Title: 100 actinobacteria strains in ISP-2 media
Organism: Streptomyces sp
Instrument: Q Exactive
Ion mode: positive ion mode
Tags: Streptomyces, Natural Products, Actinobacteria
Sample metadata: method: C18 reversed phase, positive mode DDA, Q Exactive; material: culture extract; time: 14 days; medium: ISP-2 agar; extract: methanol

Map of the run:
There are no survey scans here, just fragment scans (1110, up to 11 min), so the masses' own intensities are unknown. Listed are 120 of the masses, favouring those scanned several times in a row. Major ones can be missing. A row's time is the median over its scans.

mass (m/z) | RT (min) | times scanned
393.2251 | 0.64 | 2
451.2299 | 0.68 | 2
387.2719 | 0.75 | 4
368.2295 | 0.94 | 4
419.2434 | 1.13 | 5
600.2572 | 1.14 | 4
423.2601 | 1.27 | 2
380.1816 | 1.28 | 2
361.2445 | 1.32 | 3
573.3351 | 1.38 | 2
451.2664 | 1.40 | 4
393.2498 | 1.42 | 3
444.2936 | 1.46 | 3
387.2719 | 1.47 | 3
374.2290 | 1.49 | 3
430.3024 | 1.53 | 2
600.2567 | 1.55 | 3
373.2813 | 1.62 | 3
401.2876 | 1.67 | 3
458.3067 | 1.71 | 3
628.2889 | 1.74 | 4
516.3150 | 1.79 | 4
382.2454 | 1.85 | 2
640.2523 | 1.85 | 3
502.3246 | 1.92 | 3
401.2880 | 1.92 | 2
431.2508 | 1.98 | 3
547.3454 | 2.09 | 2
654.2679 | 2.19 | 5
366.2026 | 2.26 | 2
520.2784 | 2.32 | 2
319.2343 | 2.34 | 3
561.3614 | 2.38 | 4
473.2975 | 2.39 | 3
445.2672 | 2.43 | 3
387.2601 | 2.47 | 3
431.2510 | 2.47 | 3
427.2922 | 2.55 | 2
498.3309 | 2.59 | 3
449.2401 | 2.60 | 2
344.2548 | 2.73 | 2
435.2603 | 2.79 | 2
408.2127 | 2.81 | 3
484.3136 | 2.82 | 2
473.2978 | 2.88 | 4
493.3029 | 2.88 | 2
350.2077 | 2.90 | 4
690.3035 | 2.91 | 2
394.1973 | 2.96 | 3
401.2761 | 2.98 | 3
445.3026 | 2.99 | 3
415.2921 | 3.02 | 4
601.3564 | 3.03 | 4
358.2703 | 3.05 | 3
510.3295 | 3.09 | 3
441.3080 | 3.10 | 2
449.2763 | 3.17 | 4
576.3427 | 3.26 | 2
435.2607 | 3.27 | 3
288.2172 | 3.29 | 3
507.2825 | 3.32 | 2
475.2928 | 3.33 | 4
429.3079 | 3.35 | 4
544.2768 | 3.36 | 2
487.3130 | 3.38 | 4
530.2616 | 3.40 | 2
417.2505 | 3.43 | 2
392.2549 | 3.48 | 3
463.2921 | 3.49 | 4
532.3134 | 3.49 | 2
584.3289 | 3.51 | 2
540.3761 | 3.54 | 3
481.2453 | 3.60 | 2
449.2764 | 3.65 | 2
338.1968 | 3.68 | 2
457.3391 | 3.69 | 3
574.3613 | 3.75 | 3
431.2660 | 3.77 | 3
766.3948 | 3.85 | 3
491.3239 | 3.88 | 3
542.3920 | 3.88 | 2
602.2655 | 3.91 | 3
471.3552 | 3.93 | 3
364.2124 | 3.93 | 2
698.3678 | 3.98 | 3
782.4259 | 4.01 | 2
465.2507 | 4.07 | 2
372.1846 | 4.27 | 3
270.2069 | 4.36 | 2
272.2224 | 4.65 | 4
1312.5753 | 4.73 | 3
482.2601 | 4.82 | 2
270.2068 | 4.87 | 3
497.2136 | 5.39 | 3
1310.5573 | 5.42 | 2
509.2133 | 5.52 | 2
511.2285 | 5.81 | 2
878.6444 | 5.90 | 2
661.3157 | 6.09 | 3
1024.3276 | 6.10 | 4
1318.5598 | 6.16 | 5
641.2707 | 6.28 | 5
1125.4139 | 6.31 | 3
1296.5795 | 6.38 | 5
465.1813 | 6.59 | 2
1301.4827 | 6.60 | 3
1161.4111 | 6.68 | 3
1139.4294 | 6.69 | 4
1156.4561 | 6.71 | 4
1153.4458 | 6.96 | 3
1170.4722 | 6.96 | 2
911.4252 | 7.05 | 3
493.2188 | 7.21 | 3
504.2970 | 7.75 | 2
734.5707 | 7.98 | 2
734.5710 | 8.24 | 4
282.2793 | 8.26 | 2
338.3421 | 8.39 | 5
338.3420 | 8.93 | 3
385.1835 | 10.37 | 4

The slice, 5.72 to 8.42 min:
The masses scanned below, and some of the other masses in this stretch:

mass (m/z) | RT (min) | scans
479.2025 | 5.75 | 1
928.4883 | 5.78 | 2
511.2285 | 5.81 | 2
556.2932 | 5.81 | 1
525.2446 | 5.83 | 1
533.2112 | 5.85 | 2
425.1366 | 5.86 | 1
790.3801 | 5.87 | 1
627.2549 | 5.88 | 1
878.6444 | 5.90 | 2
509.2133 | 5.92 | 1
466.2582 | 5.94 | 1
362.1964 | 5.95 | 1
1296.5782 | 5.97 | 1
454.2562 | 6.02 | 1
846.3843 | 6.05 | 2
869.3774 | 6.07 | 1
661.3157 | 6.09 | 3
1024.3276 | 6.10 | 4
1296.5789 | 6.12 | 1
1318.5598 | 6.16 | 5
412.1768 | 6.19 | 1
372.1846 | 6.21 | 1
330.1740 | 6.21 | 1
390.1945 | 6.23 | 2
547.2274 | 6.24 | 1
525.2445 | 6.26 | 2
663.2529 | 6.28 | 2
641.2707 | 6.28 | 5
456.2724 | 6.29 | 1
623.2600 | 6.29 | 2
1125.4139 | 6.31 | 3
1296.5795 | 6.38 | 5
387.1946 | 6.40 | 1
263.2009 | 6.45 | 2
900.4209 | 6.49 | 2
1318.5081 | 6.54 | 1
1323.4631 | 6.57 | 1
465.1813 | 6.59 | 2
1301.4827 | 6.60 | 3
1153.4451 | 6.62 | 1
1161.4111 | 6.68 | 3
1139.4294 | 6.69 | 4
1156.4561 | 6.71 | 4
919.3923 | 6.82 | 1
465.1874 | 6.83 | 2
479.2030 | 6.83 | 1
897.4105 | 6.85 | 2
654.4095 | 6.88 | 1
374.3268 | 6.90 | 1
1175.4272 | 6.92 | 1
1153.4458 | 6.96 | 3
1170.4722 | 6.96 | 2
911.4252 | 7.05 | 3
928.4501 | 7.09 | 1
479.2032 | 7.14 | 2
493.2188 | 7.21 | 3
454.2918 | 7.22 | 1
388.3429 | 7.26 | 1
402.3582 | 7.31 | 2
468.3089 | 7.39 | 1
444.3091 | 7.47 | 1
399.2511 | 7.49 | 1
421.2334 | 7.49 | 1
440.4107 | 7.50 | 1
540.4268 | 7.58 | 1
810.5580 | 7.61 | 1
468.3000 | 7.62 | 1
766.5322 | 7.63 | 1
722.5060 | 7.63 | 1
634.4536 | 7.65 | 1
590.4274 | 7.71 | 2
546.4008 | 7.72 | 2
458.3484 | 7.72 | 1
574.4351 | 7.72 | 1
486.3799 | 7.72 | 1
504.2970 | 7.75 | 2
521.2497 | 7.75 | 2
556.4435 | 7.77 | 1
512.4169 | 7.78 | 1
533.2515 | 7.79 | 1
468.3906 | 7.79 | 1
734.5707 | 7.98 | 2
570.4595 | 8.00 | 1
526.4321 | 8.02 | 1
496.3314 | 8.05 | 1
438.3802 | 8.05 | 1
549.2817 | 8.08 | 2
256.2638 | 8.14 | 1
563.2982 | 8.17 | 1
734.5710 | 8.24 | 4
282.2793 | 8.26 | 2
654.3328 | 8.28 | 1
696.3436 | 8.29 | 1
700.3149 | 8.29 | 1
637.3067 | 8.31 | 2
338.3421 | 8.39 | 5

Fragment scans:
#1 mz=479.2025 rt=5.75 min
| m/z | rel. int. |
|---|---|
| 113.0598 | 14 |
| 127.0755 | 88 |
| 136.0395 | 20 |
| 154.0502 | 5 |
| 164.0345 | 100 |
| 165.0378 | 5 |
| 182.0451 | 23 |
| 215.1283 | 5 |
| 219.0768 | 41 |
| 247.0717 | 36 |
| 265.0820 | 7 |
C23H31N2O9+; most likely C23H30N2O9 as [M+H]+. No structure assigned. (p = 0.96). Class: Benzene and substituted derivatives.
Assigned peaks: 265.0820 C12H13N2O5+; 247.0717 C12H11N2O4+; 219.0768 C11H11N2O3+; 215.1283 C11H19O4+; 182.0451 C8H8NO4+; 164.0345 C8H6NO3+; 154.0502 C7H8NO3+; 136.0395 C7H6NO2+; 127.0755 C7H11O2+; 113.0598 C6H9O2+

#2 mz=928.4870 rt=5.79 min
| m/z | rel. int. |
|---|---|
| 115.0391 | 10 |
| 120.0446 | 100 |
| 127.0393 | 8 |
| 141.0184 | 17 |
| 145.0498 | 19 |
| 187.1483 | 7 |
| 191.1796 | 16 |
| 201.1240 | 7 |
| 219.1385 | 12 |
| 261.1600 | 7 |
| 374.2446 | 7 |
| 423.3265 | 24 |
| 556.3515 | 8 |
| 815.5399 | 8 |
Ion formula probably C46H74NO18+. A better scan would help confirm this. (p = 0.73).
Assigned peaks: 423.3265 C29H43O2+; 219.1385 C14H19O2+; 191.1796 C14H23+; 187.1483 C14H19+; 145.0498 C6H9O4+; 141.0184 C6H5O4+; 127.0393 C6H7O3+; 115.0391 C5H7O3+

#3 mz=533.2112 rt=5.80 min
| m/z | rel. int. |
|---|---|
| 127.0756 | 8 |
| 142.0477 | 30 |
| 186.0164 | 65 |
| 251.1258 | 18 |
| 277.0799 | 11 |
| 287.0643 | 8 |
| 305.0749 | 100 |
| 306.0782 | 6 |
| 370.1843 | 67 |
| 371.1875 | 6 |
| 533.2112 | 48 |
Composition C24H34N2NaO10+; not identified further. (p = 0.99). Class: Benzene and substituted derivatives.
Assigned peaks: 533.2112 C24H34N2NaO10+ (precursor); 370.1843 C16H29NNaO7+; 305.0749 C12H14N2NaO6+; 287.0643 C12H12N2NaO5+; 277.0799 C11H14N2NaO5+; 251.1258 C12H20NaO4+; 186.0164 C8H5NNaO3+; 142.0477 C4H9NNaO3+; 127.0756 C7H11O2+

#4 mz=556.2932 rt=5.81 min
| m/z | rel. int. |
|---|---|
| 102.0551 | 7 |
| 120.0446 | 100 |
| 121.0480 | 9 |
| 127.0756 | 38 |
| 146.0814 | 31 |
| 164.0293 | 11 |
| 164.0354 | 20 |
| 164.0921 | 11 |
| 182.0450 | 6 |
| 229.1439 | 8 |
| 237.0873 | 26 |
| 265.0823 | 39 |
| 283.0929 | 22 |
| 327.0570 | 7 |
Low-mass fragments fit 164.0921 C6H14NO4+, 146.0814 C6H12NO3+, 127.0756 C7H11O2+, 102.0551 C4H8NO2+. No formula scored well. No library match.

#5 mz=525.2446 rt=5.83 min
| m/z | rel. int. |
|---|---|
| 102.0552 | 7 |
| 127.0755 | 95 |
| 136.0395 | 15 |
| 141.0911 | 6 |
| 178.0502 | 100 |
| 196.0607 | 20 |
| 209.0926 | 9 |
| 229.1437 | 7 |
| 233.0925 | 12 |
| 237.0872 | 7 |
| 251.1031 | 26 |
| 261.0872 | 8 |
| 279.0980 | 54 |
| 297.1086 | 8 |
Ranked ion formulas (unconfirmed): C25H37N2O10+, score 0.61. Assuming C25H37N2O10+: assigned ions: 297.1086 C13H17N2O6+, 279.0980 C13H15N2O5+, 261.0872 C13H13N2O4+, 251.1031 C12H15N2O4+, 237.0872 C11H13N2O4+, 233.0925 C12H13N2O3+, 229.1437 C12H21O4+, 209.0926 C10H13N2O3+, 196.0607 C9H10NO4+, 178.0502 C9H8NO3+, 141.0911 C8H13O2+, 136.0395 C7H6NO2+, 127.0755 C7H11O2+, 102.0552 C4H8NO2+. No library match.

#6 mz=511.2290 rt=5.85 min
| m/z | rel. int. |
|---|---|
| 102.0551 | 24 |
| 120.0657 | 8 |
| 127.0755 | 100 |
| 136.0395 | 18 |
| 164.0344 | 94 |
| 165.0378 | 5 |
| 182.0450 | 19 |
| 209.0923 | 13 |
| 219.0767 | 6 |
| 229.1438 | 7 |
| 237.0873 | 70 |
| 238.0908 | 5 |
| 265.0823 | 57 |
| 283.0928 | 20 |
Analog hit: 2-ethyl-4-[(z)-2-[(3-formamido-2-hydroxybenzoyl)amino]but-2-enoyl]oxy-3-(2-methylbutanoyloxy)pentanoic acid | CC=C(NC(=O)c1cccc(NC=O)c1O)C(=O)OC(C)C(OC(=O)C(C)CC)C(CC)C(=O)O | [M+H]+ | delta +18.0106 | +H2O. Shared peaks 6, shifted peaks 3. That gives C24H35N2O10+. Probably water added: a hydrated form, or a less dehydrated ion of the same compound; the site is not known. The link is tentative.
Assigned peaks: 283.0928 C12H15N2O6+; 265.0823 C12H13N2O5+; 237.0873 C11H13N2O4+; 229.1438 C12H21O4+; 219.0767 C11H11N2O3+; 182.0450 C8H8NO4+; 164.0344 C8H6NO3+; 136.0395 C7H6NO2+; 127.0755 C7H11O2+

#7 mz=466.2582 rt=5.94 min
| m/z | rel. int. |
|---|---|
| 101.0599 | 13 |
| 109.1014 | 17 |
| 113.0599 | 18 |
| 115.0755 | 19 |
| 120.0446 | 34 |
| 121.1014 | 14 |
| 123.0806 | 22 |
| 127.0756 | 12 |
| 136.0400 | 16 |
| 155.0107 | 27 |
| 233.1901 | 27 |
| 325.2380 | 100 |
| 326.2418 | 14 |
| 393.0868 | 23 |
Neutral losses: C2H8NO4P to 325.2380. Low-mass fragments fit 127.0756 C7H11O2+, 123.0806 C8H11O+, 121.1014 C9H13+, 115.0755 C6H11O2+, 113.0599 C6H9O2+, 109.1014 C8H13+, 101.0599 C5H9O2+. No formula scored well. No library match.

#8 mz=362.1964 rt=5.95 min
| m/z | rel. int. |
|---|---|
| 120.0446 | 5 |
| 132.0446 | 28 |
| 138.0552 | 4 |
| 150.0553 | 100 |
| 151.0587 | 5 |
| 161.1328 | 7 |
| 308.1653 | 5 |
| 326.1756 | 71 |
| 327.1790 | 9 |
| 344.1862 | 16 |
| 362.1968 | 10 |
C20H28NO5+; most likely C20H27NO5 as [M+H]+. No structure assigned. (p = 0.82).
Assigned peaks: 362.1968 C20H28NO5+ (precursor); 344.1862 C20H26NO4+ loss of H2O; 326.1756 C20H24NO3+ loss of 2 H2O; 308.1653 C20H22NO2+ loss of 3 H2O; 161.1328 C12H17+; 150.0553 C8H8NO2+; 138.0552 C7H8NO2+; 132.0446 C8H6NO+; 120.0446 C7H6NO+

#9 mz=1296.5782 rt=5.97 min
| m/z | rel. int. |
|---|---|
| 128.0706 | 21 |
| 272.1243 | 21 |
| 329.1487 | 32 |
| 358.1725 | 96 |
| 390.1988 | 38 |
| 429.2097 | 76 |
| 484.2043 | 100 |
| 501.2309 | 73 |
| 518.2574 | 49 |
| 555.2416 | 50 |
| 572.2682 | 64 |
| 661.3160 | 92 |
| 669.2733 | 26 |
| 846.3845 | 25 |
Low-mass fragments fit 128.0706 C6H10NO2+. No formula scored well. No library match.

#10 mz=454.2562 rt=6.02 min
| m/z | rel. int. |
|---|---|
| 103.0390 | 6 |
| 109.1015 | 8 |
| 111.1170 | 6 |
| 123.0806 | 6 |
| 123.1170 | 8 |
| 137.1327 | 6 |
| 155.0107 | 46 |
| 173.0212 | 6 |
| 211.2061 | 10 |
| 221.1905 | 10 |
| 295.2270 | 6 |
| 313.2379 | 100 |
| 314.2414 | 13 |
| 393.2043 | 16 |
Composition C20H41NO8P+; not identified further. (p = 0.99). Class: Glycerophospholipids.
Assigned peaks: 393.2043 C18H34O7P+ loss of C2H7NO; 313.2379 C18H33O4+; 295.2270 C18H31O3+; 221.1905 C15H25O+; 211.2061 C14H27O+; 173.0212 C3H10O6P+; 155.0107 C3H8O5P+; 137.1327 C10H17+; 123.1170 C9H15+; 123.0806 C8H11O+; 111.1170 C8H15+; 109.1015 C8H13+; 103.0390 C4H7O3+

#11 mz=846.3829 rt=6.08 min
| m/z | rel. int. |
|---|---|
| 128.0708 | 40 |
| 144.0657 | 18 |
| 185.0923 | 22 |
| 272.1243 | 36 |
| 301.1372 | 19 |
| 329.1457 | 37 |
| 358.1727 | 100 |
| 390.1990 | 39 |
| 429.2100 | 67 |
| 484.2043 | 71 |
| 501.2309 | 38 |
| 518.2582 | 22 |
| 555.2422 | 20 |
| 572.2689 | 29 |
Low-mass fragments fit 144.0657 C6H10NO3+, 128.0708 C6H10NO2+. No formula scored well. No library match.

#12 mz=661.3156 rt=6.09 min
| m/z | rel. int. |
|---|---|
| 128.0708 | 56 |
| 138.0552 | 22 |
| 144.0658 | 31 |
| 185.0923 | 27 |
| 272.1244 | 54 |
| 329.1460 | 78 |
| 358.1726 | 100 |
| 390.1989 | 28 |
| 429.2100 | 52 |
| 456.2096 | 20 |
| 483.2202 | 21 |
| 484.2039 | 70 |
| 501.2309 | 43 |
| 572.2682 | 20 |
C26H45N8O12+; most likely C26H44N8O12 as [M+H]+. No structure assigned. (p = 0.95). Class: Carboxylic acids and derivatives.
Assigned peaks: 572.2682 C23H38N7O10+ loss of C3H7NO2; 501.2309 C20H33N6O9+; 484.2039 C20H30N5O9+; 429.2100 C17H29N6O7+; 390.1989 C15H28N5O7+; 358.1726 C14H24N5O6+; 329.1460 C13H21N4O6+; 272.1244 C11H18N3O5+; 185.0923 C8H13N2O3+; 144.0658 C6H10NO3+; 138.0552 C7H8NO2+; 128.0708 C6H10NO2+

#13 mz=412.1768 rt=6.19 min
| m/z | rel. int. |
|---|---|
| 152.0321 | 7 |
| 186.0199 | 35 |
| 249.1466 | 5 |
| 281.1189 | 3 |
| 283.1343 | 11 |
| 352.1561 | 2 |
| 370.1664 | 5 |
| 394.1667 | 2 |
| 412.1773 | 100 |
C18H31NNaO6S+; most likely C18H31NO6S as [M+Na]+. No structure assigned. (p = 0.98). Class: Carboxylic acids and derivatives.
Assigned peaks: 412.1773 C18H31NNaO6S+ (precursor); 394.1667 C18H29NNaO5S+ loss of H2O; 370.1664 C16H29NNaO5S+ loss of C2H2O; 352.1561 C16H27NNaO4S+ loss of C2H4O2; 283.1343 C13H24NaO3S+; 281.1189 C13H22NaO3S+; 249.1466 C13H22NaO3+; 186.0199 C5H9NNaO3S+; 152.0321 C5H7NNaO3+

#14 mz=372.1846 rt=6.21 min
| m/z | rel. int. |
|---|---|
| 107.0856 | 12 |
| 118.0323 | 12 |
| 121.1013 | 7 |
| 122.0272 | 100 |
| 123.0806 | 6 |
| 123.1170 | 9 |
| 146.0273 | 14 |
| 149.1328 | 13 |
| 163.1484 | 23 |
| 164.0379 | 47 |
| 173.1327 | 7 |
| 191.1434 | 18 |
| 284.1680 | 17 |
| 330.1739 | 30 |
C18H30NO5S+; most likely C18H29NO5S as [M+H]+. No structure assigned. (p = 0.96).
Assigned peaks: 330.1739 C16H28NO4S+ loss of C2H2O; 284.1680 C15H26NO2S+ loss of C3H4O3; 191.1434 C13H19O+; 173.1327 C13H17+; 164.0379 C5H10NO3S+; 163.1484 C12H19+; 149.1328 C11H17+; 146.0273 C5H8NO2S+; 123.1170 C9H15+; 123.0806 C8H11O+; 122.0272 C3H8NO2S+; 121.1013 C9H13+; 118.0323 C4H8NOS+; 107.0856 C8H11+

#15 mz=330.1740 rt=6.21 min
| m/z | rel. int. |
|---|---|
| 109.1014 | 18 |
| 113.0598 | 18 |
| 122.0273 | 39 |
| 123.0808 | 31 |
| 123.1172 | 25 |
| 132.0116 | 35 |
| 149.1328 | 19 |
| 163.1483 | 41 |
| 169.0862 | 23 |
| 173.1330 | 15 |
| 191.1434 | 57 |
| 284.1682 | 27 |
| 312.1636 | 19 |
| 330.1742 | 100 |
Composition C16H28NO4S+; not identified further. (p = 0.91).
Assigned peaks: 330.1742 C16H28NO4S+ (precursor); 312.1636 C16H26NO3S+ loss of H2O; 284.1682 C15H26NO2S+ loss of CH2O2; 191.1434 C13H19O+; 173.1330 C13H17+; 169.0862 C9H13O3+; 163.1483 C12H19+; 149.1328 C11H17+; 132.0116 C4H6NO2S+; 123.1172 C9H15+; 123.0808 C8H11O+; 122.0273 C3H8NO2S+; 113.0598 C6H9O2+; 109.1014 C8H13+

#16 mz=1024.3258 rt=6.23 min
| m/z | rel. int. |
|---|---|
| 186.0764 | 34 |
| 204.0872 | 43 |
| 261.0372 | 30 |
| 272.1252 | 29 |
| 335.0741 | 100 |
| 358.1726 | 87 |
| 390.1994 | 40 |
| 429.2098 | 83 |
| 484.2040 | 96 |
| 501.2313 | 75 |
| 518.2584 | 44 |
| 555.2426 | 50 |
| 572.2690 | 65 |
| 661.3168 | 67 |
No formula scored well. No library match.

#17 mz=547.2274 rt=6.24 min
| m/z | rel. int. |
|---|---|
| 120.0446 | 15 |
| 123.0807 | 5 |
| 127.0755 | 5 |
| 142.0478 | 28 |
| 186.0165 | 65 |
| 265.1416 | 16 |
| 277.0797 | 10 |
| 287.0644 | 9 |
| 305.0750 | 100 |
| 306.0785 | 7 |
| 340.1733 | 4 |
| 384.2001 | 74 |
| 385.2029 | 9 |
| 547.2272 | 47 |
C25H36N2NaO10+; most likely C25H36N2O10 as [M+Na]+. No structure assigned. This ion alone may not settle the call. (p = 0.91).
Assigned peaks: 547.2272 C25H36N2NaO10+ (precursor); 384.2001 C17H31NNaO7+; 340.1733 C15H27NNaO6+; 305.0750 C12H14N2NaO6+; 287.0644 C12H12N2NaO5+; 277.0797 C11H14N2NaO5+; 265.1416 C13H22NaO4+; 186.0165 C8H5NNaO3+; 142.0478 C4H9NNaO3+; 127.0755 C7H11O2+; 123.0807 C8H11O+; 120.0446 C7H6NO+

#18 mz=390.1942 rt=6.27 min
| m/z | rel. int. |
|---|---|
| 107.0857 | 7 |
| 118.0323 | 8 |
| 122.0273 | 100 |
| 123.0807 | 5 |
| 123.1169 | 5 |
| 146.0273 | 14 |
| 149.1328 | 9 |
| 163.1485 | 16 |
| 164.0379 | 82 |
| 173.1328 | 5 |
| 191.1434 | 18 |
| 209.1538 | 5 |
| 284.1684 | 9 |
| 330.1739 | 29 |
Appears at about the same time as scan 13, and the two masses fit one molecule, C18H31NO6S, as [M+Na]+ there and [M+H]+ here. The ion is then C18H32NO6S+.
Assigned peaks: 330.1739 C16H28NO4S+ loss of C2H4O2; 284.1684 C15H26NO2S+; 209.1538 C13H21O2+; 191.1434 C13H19O+; 173.1328 C13H17+; 164.0379 C5H10NO3S+; 163.1485 C12H19+; 149.1328 C11H17+; 146.0273 C5H8NO2S+; 123.1169 C9H15+; 123.0807 C8H11O+; 122.0273 C3H8NO2S+; 118.0323 C4H8NOS+; 107.0857 C8H11+

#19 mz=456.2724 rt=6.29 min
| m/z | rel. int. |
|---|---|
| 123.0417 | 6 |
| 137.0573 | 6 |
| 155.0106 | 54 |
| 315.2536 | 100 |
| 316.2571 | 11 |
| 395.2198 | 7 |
Composition C20H43NO8P+; not identified further. (p = 1.00). Class: Glycerophospholipids.
Assigned peaks: 395.2198 C18H36O7P+ loss of C2H7NO; 315.2536 C18H35O4+; 155.0106 C3H8O5P+

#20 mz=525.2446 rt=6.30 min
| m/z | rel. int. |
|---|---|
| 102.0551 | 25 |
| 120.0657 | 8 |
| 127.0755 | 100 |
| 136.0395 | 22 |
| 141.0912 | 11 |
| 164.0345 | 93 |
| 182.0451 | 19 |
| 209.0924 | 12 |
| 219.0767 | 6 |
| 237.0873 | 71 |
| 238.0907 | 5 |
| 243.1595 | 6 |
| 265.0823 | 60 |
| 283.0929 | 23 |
Comes out with scan 17, and together they fit one molecule, C25H36N2O10, as [M+Na]+ there and [M+H]+ here. That would make the ion C25H37N2O10+.
Assigned peaks: 283.0929 C12H15N2O6+; 265.0823 C12H13N2O5+; 243.1595 C13H23O4+; 237.0873 C11H13N2O4+; 219.0767 C11H11N2O3+; 209.0924 C10H13N2O3+; 182.0451 C8H8NO4+; 164.0345 C8H6NO3+; 141.0912 C8H13O2+; 136.0395 C7H6NO2+; 127.0755 C7H11O2+; 120.0657 C4H10NO3+; 102.0551 C4H8NO2+

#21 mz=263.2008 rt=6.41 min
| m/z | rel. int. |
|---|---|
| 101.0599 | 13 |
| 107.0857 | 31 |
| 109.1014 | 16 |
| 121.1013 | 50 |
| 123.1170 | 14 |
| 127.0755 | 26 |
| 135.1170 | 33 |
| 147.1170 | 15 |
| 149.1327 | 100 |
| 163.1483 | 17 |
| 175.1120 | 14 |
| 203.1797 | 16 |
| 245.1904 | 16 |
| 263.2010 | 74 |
Composition C17H27O2+; not identified further. (p = 1.00).
Assigned peaks: 263.2010 C17H27O2+ (precursor); 245.1904 C17H25O+ loss of H2O; 203.1797 C15H23+ loss of C2H4O2; 175.1120 C12H15O+ loss of C5H12O; 163.1483 C12H19+; 149.1327 C11H17+; 147.1170 C11H15+; 135.1170 C10H15+; 127.0755 C7H11O2+; 123.1170 C9H15+; 121.1013 C9H13+; 109.1014 C8H13+; 107.0857 C8H11+; 101.0599 C5H9O2+

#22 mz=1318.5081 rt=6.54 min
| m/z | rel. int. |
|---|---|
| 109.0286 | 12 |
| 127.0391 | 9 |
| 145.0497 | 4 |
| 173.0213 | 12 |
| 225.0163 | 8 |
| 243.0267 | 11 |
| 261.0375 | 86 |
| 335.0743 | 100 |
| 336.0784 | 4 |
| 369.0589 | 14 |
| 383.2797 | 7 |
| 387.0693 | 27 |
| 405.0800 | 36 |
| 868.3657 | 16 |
Low-mass fragments fit 127.0391 C6H7O3+, 109.0286 C6H5O2+. No formula scored well. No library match.

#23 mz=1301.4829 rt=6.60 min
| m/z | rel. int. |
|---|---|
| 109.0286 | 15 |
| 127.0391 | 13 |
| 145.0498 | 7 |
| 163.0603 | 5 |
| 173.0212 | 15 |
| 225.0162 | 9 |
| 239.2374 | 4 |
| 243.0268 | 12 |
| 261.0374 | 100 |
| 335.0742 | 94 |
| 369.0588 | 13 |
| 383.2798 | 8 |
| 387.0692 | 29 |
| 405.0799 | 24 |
Low-mass fragments fit 163.0603 C6H11O5+, 145.0498 C6H9O4+, 127.0391 C6H7O3+, 109.0286 C6H5O2+. No formula scored well. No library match.

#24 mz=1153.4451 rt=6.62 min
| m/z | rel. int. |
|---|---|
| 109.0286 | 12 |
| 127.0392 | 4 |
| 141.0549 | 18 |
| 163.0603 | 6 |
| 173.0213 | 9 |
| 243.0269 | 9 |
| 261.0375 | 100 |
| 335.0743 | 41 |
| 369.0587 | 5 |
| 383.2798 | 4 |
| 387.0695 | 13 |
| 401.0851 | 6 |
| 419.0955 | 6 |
Low-mass fragments fit 163.0603 C6H11O5+, 141.0549 C7H9O3+, 109.0286 C6H5O2+. No formula scored well. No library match.

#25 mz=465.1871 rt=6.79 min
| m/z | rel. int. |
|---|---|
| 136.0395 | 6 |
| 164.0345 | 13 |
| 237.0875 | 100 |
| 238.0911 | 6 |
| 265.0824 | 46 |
C22H29N2O9+; most likely C22H28N2O9 as [M+H]+. No structure assigned. (p = 0.95). Class: Benzene and substituted derivatives.
Structure candidates for C22H28N2O9 [M+H]+, most likely first: USF-19A, CC(C)C(=O)OC1C(C)OC(=O)C(NC(=O)c2cccc(NC=O)c2O)C(C)OC(=O)C1C (10%); CCC(=O)OC1C(C)OC(=O)C(NC(=O)c2cccc(NC=O)c2O)C(C)OC(=O)C1CC (in silico) (3%); other (87%)
Assigned peaks: 265.0824 C12H13N2O5+; 237.0875 C11H13N2O4+; 164.0345 C8H6NO3+; 136.0395 C7H6NO2+

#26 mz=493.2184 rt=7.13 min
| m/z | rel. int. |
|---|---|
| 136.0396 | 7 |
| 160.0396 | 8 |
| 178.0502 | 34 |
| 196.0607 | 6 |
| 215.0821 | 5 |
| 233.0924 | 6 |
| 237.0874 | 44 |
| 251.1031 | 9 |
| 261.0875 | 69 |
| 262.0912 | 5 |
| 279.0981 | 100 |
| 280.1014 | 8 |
C24H33N2O9+; most likely C24H32N2O9 as [M+H]+. No structure assigned. (p = 0.97).
Assigned peaks: 279.0981 C13H15N2O5+; 261.0875 C13H13N2O4+; 251.1031 C12H15N2O4+; 237.0874 C11H13N2O4+; 233.0924 C12H13N2O3+; 215.0821 C12H11N2O2+; 196.0607 C9H10NO4+; 178.0502 C9H8NO3+; 160.0396 C9H6NO2+; 136.0396 C7H6NO2+

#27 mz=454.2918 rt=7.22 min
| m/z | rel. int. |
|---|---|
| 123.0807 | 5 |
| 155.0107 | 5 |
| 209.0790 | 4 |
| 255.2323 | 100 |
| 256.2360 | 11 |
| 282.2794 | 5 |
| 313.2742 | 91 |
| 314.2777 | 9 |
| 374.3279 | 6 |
lysophosphatidylethanolamine; LPE 16:0; C21H44NO7P; [M+H]+. The spectrum gives chain length, not branching or attachment site.
Assigned peaks: 374.3279 C21H44NO4+ loss of HPO3; 313.2742 C19H37O3+; 282.2794 C18H36NO+; 255.2323 C16H31O2+; 155.0107 C3H8O5P+; 123.0807 C8H11O+

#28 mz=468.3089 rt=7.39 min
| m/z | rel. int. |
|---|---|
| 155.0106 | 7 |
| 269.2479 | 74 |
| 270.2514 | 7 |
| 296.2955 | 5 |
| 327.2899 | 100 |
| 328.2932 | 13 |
[M+H]+ of LPE 17:0, C22H46NO7P (rule-based lipid annotation).
Assigned peaks: 327.2899 C20H39O3+; 296.2955 C19H38NO+; 269.2479 C17H33O2+; 155.0106 C3H8O5P+

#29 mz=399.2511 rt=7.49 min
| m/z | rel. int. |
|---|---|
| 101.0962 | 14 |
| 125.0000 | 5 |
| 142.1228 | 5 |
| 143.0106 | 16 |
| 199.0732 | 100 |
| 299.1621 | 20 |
[M+H]+, C18H39O7P, CCCCOCCOP(=O)(OCCOCCCC)OCCOCCCC, Tri(butoxyethyl)phosphate [level 2]. Compound class: Organic phosphoric acids and derivatives.
Assigned peaks: 299.1621 C12H28O6P+ (*OP(=O)(OCCOCCCC)OCCOCCCC); 199.0732 C6H16O5P+; 143.0106 C2H8O5P+; 125.0000 C2H6O4P+

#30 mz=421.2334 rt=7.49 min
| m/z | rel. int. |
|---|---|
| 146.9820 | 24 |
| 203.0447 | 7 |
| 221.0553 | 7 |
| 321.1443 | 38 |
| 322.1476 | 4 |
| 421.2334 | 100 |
Appears at about the same time as scan 29, and together they fit one molecule, C18H39O7P, as [M+H]+ there and [M+Na]+ here. So this ion is probably C18H39NaO7P+.
Structure candidates for C18H39O7P [M+Na]+, most likely first: Tri(butoxyethyl)phosphate, CCCCOCCOP(=O)(OCCOCCCC)OCCOCCCC (17%); other (83%)
Assigned peaks: 421.2334 C18H39NaO7P+ (precursor); 321.1443 C12H27NaO6P+; 221.0553 C6H15NaO5P+; 203.0447 C6H13NaO4P+; 146.9820 C2H5NaO4P+

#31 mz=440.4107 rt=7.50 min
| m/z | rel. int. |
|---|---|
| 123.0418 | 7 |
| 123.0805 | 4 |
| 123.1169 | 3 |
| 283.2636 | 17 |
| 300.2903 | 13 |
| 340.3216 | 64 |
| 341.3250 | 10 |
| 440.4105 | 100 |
C27H54NO3+; most likely C27H53NO3 as [M+H]+. No structure assigned. (p = 0.93). Class: Fatty Acyls.
Structure candidates for C27H53NO3 [M+H]+, most likely first: CCCCCCCCCCCCCCCC(=O)OCCN1C(C)(C)CC(O)CC1(C)C (in silico) (21%); other (79%)
Assigned peaks: 440.4105 C27H54NO3+ (precursor); 340.3216 C21H42NO2+; 300.2903 C18H38NO2+; 283.2636 C18H35O2+; 123.1169 C9H15+; 123.0805 C8H11O+

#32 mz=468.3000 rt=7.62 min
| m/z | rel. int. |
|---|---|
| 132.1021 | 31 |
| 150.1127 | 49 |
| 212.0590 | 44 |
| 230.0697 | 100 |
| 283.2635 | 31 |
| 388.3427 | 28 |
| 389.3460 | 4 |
C22H46NO7S+; most likely C22H45NO7S as [M+H]+. No structure assigned. (p = 0.93).
Structure candidates for C22H45NO7S [M+H]+, most likely first: CCCCCCCCCCCCCCCC(=O)OCCN(CCO)CCOS(=O)(=O)O (in silico) (22%); other (78%)
Assigned peaks: 388.3427 C22H46NO4+ loss of SO3; 283.2635 C18H35O2+; 230.0697 C6H16NO6S+; 212.0590 C6H14NO5S+; 150.1127 C6H16NO3+; 132.1021 C6H14NO2+

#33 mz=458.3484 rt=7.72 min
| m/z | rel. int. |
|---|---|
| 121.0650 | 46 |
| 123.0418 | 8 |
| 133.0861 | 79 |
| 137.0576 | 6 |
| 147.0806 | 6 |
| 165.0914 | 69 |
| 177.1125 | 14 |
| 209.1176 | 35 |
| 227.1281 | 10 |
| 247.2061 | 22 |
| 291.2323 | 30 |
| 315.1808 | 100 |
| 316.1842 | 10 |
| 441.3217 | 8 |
C25H48NO6+; most likely C25H44O6 as [M+NH4]+. No structure assigned. (p = 0.98). Class: Benzene and substituted derivatives.
Structure candidates for C25H44O6 [M+NH4]+, most likely first: CCCCCCC(C)(C)c1ccc(OCCOCCOCCOCCOCCO)cc1 (43%); CCCCCCCCCc1ccc(OCCOCCOCCOCCOCCO)cc1 (11%); CCCCCC(C)(CC)c1ccc(OCCOCCOCCOCCOCCO)cc1 (4%); CCC(C)CCC(CC)c1ccc(OCCOCCOCCOCCOCCO)cc1 (4%); other (38%)
Assigned peaks: 441.3217 C25H45O6+ loss of NH3; 315.1808 C16H27O6+; 247.2061 C17H27O+; 227.1281 C12H19O4+; 209.1176 C12H17O3+; 165.0914 C10H13O2+; 147.0806 C10H11O+; 121.0650 C8H9O+

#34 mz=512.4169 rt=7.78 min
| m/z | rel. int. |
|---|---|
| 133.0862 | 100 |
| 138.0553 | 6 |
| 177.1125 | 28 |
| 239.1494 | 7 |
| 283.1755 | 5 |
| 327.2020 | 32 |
C26H58NO8+; most likely C26H54O8 as [M+NH4]+. No structure assigned. (p = 0.96). Class: Organooxygen compounds.
Structure candidates for C26H54O8 [M+NH4]+, most likely first: Dodecylheptaglycol, CCCCCCCCCCCCOCCOCCOCCOCCOCCOCCOCCO (38%); CCCCCCCCCCC(C)OCCOCCOCCOCCOCCOCCOCCO (in silico) (4%); CCCCCCCC(CCCC)OCCOCCOCCOCCOCCOCCOCCO (4%); other (54%)
Assigned peaks: 327.2020 C14H31O8+; 283.1755 C12H27O7+; 239.1494 C10H23O6+; 177.1125 C8H17O4+; 133.0862 C6H13O3+

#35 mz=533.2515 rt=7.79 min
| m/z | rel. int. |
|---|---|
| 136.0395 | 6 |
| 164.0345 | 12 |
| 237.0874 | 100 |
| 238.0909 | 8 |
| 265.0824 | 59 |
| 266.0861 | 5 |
Composition C27H37N2O9+; not identified further. (p = 0.99). Class: Benzene and substituted derivatives.
Assigned peaks: 265.0824 C12H13N2O5+; 237.0874 C11H13N2O4+; 164.0345 C8H6NO3+; 136.0395 C7H6NO2+

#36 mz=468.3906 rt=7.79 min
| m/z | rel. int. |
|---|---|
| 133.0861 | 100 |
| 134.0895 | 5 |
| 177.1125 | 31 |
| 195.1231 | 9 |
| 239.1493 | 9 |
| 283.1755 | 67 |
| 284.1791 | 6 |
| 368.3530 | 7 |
C24H54NO7+; most likely C24H50O7 as [M+NH4]+. No structure assigned. (p = 0.96). Class: Organooxygen compounds.
Assigned peaks: 368.3530 C23H46NO2+; 283.1755 C12H27O7+; 239.1493 C10H23O6+; 195.1231 C8H19O5+

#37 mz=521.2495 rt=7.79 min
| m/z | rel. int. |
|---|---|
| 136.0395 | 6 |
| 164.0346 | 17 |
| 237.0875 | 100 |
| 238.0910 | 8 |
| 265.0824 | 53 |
Level 2: Antimycin A3 | C26H36N2O9 | [M+H]+ | CCCCC1C(=O)OC(C)C(NC(=O)c2cccc(NC=O)c2O)C(=O)OC(C)C1OC(=O)CC(C)C. Belongs to Benzenoids > Benzene and substituted derivatives.
Assigned peaks: 265.0824 C12H13N2O5+; 237.0875 C11H13N2O4+; 164.0346 C8H6NO3+ (*C(=O)c1cccc(NC=O)c1O); 136.0395 C7H6NO2+ (*c1cccc(NC=O)c1O)

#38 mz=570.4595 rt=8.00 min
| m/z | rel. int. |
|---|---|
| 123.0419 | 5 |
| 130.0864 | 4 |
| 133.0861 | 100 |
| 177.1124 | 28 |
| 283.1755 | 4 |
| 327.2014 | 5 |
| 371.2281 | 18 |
C29H64NO9+; most likely C29H60O9 as [M+NH4]+. No structure assigned. (p = 0.92). Class: Organooxygen compounds.
Structure candidates for C29H60O9 [M+NH4]+, most likely first: CCCCCCCCCCCC(C)OCCOCCOCCOCCOCCOCCOCCOCCO (27%); CCCCCCCCCCCCCOCCOCCOCCOCCOCCOCCOCCOCCO (18%); other (55%)
Assigned peaks: 371.2281 C16H35O9+; 327.2014 C14H31O8+; 283.1755 C12H27O7+; 177.1124 C8H17O4+; 133.0861 C6H13O3+

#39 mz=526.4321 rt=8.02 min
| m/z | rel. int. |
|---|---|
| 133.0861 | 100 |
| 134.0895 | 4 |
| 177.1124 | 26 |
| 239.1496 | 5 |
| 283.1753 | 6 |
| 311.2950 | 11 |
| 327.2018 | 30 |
C27H60NO8+; most likely C27H56O8 as [M+NH4]+. No structure assigned. (p = 0.98).
Structure candidates for C27H56O8 [M+NH4]+, most likely first: CCCCCCCCCCCCCOCCOCCOCCOCCOCCOCCOCCO (17%); CCCCCCCCCCCC(C)OCCOCCOCCOCCOCCOCCOCCO (in silico) (9%); other (74%)
Assigned peaks: 327.2018 C14H31O8+; 283.1753 C12H27O7+; 239.1496 C10H23O6+

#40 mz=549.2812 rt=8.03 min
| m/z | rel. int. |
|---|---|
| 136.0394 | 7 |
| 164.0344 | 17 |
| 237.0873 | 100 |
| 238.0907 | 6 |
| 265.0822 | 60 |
Antimycin A, C28H40N2O9, [M+H]+, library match (level 2). SMILES CCCCCCC1C(=O)OC(C)C(NC(=O)c2cccc(NC=O)c2O)C(=O)OC(C)C1OC(=O)CC(C)C A positional isomer or stereoisomer could give the same spectrum.
Assigned peaks: 265.0822 C12H13N2O5+; 237.0873 C11H13N2O4+; 164.0344 C8H6NO3+ (*C(=O)c1cccc(NC=O)c1O); 136.0394 C7H6NO2+ (*c1cccc(NC=O)c1O)

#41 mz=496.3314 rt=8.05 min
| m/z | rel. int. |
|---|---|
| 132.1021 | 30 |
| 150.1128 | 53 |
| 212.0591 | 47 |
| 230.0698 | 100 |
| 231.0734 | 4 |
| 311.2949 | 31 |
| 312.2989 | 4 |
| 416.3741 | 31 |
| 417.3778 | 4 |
C24H50NO7S+; most likely C24H49NO7S as [M+H]+. No structure assigned. (p = 0.92).
Structure candidates for C24H49NO7S [M+H]+, most likely first: CCCCCCCCCCCCCCCCCC(=O)OCCN(CCO)CCOS(=O)(=O)O (in silico) (21%); other (79%)
Assigned peaks: 416.3741 C24H50NO4+ loss of SO3; 311.2949 C20H39O2+; 230.0698 C6H16NO6S+; 212.0591 C6H14NO5S+; 150.1128 C6H16NO3+; 132.1021 C6H14NO2+

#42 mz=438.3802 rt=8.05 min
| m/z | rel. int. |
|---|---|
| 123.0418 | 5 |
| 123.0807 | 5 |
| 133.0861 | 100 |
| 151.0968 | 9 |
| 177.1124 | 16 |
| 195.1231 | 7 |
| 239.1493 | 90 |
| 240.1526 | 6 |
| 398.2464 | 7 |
C23H52NO6+; most likely C23H48O6 as [M+NH4]+. No structure assigned. (p = 0.92).
Structure candidates for C23H48O6 [M+NH4]+, most likely first: 2-[2-[2-[2-(2-tridecoxyethoxy)ethoxy]ethoxy]ethoxy]ethanol, CCCCCCCCCCCCCOCCOCCOCCOCCOCCO (13%); CCCCCCCCCCCC(C)OCCOCCOCCOCCOCCO (in silico) (12%); other (75%)
Assigned peaks: 239.1493 C10H23O6+; 195.1231 C8H19O5+; 151.0968 C6H15O4+; 123.0807 C8H11O+

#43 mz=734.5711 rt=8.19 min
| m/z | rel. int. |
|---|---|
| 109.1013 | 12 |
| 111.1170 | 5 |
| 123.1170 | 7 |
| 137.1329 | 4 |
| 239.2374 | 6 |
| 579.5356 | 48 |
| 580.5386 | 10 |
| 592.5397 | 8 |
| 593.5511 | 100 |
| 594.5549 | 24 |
[M+H]+ of PE 35:0, C40H80NO8P (rule-based lipid annotation).
Assigned peaks: 593.5511 C38H73O4+; 579.5356 C37H71O4+; 239.2374 C16H31O+; 137.1329 C10H17+; 123.1170 C9H15+; 111.1170 C8H15+; 109.1013 C8H13+

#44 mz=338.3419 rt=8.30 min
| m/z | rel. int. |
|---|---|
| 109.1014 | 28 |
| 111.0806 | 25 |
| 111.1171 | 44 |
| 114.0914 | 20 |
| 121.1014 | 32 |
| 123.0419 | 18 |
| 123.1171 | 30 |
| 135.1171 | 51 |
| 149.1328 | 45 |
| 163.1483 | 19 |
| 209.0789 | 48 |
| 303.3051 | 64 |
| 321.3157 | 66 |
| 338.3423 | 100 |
Level 3: C22H43NO | [M+H]+ | FA 22:1 amide or isomer. Compound class: fatty acid amide.
Assigned peaks: 338.3423 C22H44NO+ (precursor); 321.3157 C22H41O+ loss of NH3; 303.3051 C22H39+ loss of H2O + NH3; 163.1483 C12H19+; 149.1328 C11H17+; 135.1171 C10H15+; 123.1171 C9H15+; 121.1014 C9H13+; 114.0914 C6H12NO+; 111.1171 C8H15+; 109.1014 C8H13+

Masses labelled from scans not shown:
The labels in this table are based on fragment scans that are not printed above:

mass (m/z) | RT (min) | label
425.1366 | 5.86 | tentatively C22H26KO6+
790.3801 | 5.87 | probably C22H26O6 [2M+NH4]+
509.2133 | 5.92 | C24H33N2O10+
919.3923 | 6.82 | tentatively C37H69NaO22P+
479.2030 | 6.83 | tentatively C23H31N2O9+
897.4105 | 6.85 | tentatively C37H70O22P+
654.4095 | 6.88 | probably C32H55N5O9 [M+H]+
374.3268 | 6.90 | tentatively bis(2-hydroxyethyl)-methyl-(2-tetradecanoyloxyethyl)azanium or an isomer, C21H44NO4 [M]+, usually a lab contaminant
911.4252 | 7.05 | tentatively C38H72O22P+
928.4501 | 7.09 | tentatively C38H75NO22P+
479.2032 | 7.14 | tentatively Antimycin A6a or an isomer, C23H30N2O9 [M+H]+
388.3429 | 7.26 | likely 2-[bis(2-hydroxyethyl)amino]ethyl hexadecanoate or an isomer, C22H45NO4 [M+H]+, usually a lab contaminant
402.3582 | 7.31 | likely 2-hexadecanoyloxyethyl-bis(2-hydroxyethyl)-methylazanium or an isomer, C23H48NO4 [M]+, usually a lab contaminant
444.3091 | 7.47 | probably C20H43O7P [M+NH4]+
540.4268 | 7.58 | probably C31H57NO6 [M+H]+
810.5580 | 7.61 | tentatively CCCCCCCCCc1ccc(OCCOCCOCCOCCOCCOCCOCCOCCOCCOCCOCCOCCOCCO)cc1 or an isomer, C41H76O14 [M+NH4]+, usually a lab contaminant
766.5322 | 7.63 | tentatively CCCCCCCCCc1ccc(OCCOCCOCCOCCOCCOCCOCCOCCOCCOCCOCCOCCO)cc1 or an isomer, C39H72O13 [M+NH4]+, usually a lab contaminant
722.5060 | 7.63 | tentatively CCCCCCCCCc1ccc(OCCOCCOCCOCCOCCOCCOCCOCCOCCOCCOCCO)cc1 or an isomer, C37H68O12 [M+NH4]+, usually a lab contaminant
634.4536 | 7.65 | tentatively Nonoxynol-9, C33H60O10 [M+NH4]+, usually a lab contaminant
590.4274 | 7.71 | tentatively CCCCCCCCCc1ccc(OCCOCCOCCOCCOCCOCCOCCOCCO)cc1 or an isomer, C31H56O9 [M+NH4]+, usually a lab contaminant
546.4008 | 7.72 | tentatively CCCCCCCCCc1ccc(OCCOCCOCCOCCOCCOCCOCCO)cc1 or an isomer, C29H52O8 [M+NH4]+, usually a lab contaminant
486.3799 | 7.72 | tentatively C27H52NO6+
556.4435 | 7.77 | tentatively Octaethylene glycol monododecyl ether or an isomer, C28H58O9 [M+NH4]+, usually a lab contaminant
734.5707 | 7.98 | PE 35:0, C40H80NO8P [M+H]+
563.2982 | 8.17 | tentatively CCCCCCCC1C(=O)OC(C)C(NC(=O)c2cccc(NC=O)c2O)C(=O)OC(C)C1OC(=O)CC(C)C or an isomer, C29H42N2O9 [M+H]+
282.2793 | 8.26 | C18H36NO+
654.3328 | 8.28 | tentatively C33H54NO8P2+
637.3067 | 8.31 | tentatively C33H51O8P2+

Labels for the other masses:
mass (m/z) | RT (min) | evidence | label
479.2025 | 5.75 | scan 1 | probably C23H30N2O9 [M+H]+
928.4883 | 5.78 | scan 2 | tentatively C46H74NO18+
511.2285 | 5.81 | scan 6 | C24H35N2O10+
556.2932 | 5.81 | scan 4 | no label
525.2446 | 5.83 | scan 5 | no label
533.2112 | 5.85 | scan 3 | C24H34N2NaO10+
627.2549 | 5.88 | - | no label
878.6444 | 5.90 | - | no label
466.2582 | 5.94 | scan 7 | no label
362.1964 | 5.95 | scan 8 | probably C20H27NO5 [M+H]+
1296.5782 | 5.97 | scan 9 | no label
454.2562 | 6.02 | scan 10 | C20H41NO8P+
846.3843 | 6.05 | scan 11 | no label
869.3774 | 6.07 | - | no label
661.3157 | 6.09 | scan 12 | probably C26H44N8O12 [M+H]+
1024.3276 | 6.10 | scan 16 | no label
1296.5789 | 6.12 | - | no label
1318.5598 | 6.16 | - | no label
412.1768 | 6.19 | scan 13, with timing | probably [M+Na]+ of the molecule that gives 390.1945 (C18H31NO6S)
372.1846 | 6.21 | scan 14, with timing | probably [M+H-H2O]+ of the molecule that gives 390.1945 (C18H31NO6S)
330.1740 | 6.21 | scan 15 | C16H28NO4S+
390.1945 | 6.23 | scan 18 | probably C18H31NO6S [M+H]+
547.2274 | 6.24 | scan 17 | probably C25H36N2O10 [M+Na]+
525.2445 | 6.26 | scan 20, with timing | probably [M+H]+ of the molecule that gives 547.2274 (C25H36N2O10)
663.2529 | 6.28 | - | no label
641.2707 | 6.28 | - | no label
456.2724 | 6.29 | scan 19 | C20H43NO8P+
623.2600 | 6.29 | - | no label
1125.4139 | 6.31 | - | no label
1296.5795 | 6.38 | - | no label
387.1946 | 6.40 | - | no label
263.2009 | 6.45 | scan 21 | C17H27O2+
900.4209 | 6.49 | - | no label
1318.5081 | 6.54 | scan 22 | no label
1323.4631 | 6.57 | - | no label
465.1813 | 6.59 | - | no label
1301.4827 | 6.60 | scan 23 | no label
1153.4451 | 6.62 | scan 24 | no label
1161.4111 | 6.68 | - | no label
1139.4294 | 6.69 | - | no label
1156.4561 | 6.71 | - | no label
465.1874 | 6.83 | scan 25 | probably C22H28N2O9 [M+H]+
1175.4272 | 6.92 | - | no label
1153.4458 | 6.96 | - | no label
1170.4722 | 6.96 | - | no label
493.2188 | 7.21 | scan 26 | probably C24H32N2O9 [M+H]+
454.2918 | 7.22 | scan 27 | LPE 16:0, C21H44NO7P [M+H]+
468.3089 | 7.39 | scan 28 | LPE 17:0, C22H46NO7P [M+H]+
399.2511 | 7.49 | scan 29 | putatively Tri(butoxyethyl)phosphate, C18H39O7P [M+H]+, usually a lab contaminant
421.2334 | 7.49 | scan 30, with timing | probably [M+Na]+ of the molecule that gives 399.2511 (putatively Tri(butoxyethyl)phosphate), usually a lab contaminant
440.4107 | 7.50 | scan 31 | probably C27H53NO3 [M+H]+
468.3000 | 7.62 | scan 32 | probably C22H45NO7S [M+H]+
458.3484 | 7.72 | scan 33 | probably C25H44O6 [M+NH4]+, in a PEG-type series, so probably a contaminant
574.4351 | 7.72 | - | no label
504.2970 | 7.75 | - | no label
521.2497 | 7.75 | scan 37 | putatively Antimycin A3, C26H36N2O9 [M+H]+
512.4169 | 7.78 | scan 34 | probably C26H54O8 [M+NH4]+
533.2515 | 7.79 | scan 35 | C27H37N2O9+
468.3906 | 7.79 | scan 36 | probably C24H50O7 [M+NH4]+
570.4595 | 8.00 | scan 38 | probably C29H60O9 [M+NH4]+
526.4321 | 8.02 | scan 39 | probably C27H56O8 [M+NH4]+
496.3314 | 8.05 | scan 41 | probably C24H49NO7S [M+H]+
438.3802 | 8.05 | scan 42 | probably C23H48O6 [M+NH4]+
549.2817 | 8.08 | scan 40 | putatively Antimycin A, C28H40N2O9 [M+H]+
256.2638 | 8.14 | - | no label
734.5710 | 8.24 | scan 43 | PE 35:0, C40H80NO8P [M+H]+
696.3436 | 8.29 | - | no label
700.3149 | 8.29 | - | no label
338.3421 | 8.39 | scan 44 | tentatively FA 22:1 amide or an isomer, C22H43NO [M+H]+, usually a lab contaminant

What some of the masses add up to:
- At 6.23 min, 3 masses probably come from one molecule, C18H31NO6S: 390.1945 [M+H]+, 412.1768 [M+Na]+ and 372.1846 [M+H-H2O]+.
- At 6.24 min, 2 masses probably come from one molecule, C25H36N2O10: 547.2274 [M+Na]+ and 525.2445 [M+H]+.
- At 7.49 min, 2 masses probably come from one molecule, putatively Tri(butoxyethyl)phosphate (C18H39O7P), usually a lab contaminant: 399.2511 [M+H]+ and 421.2334 [M+Na]+.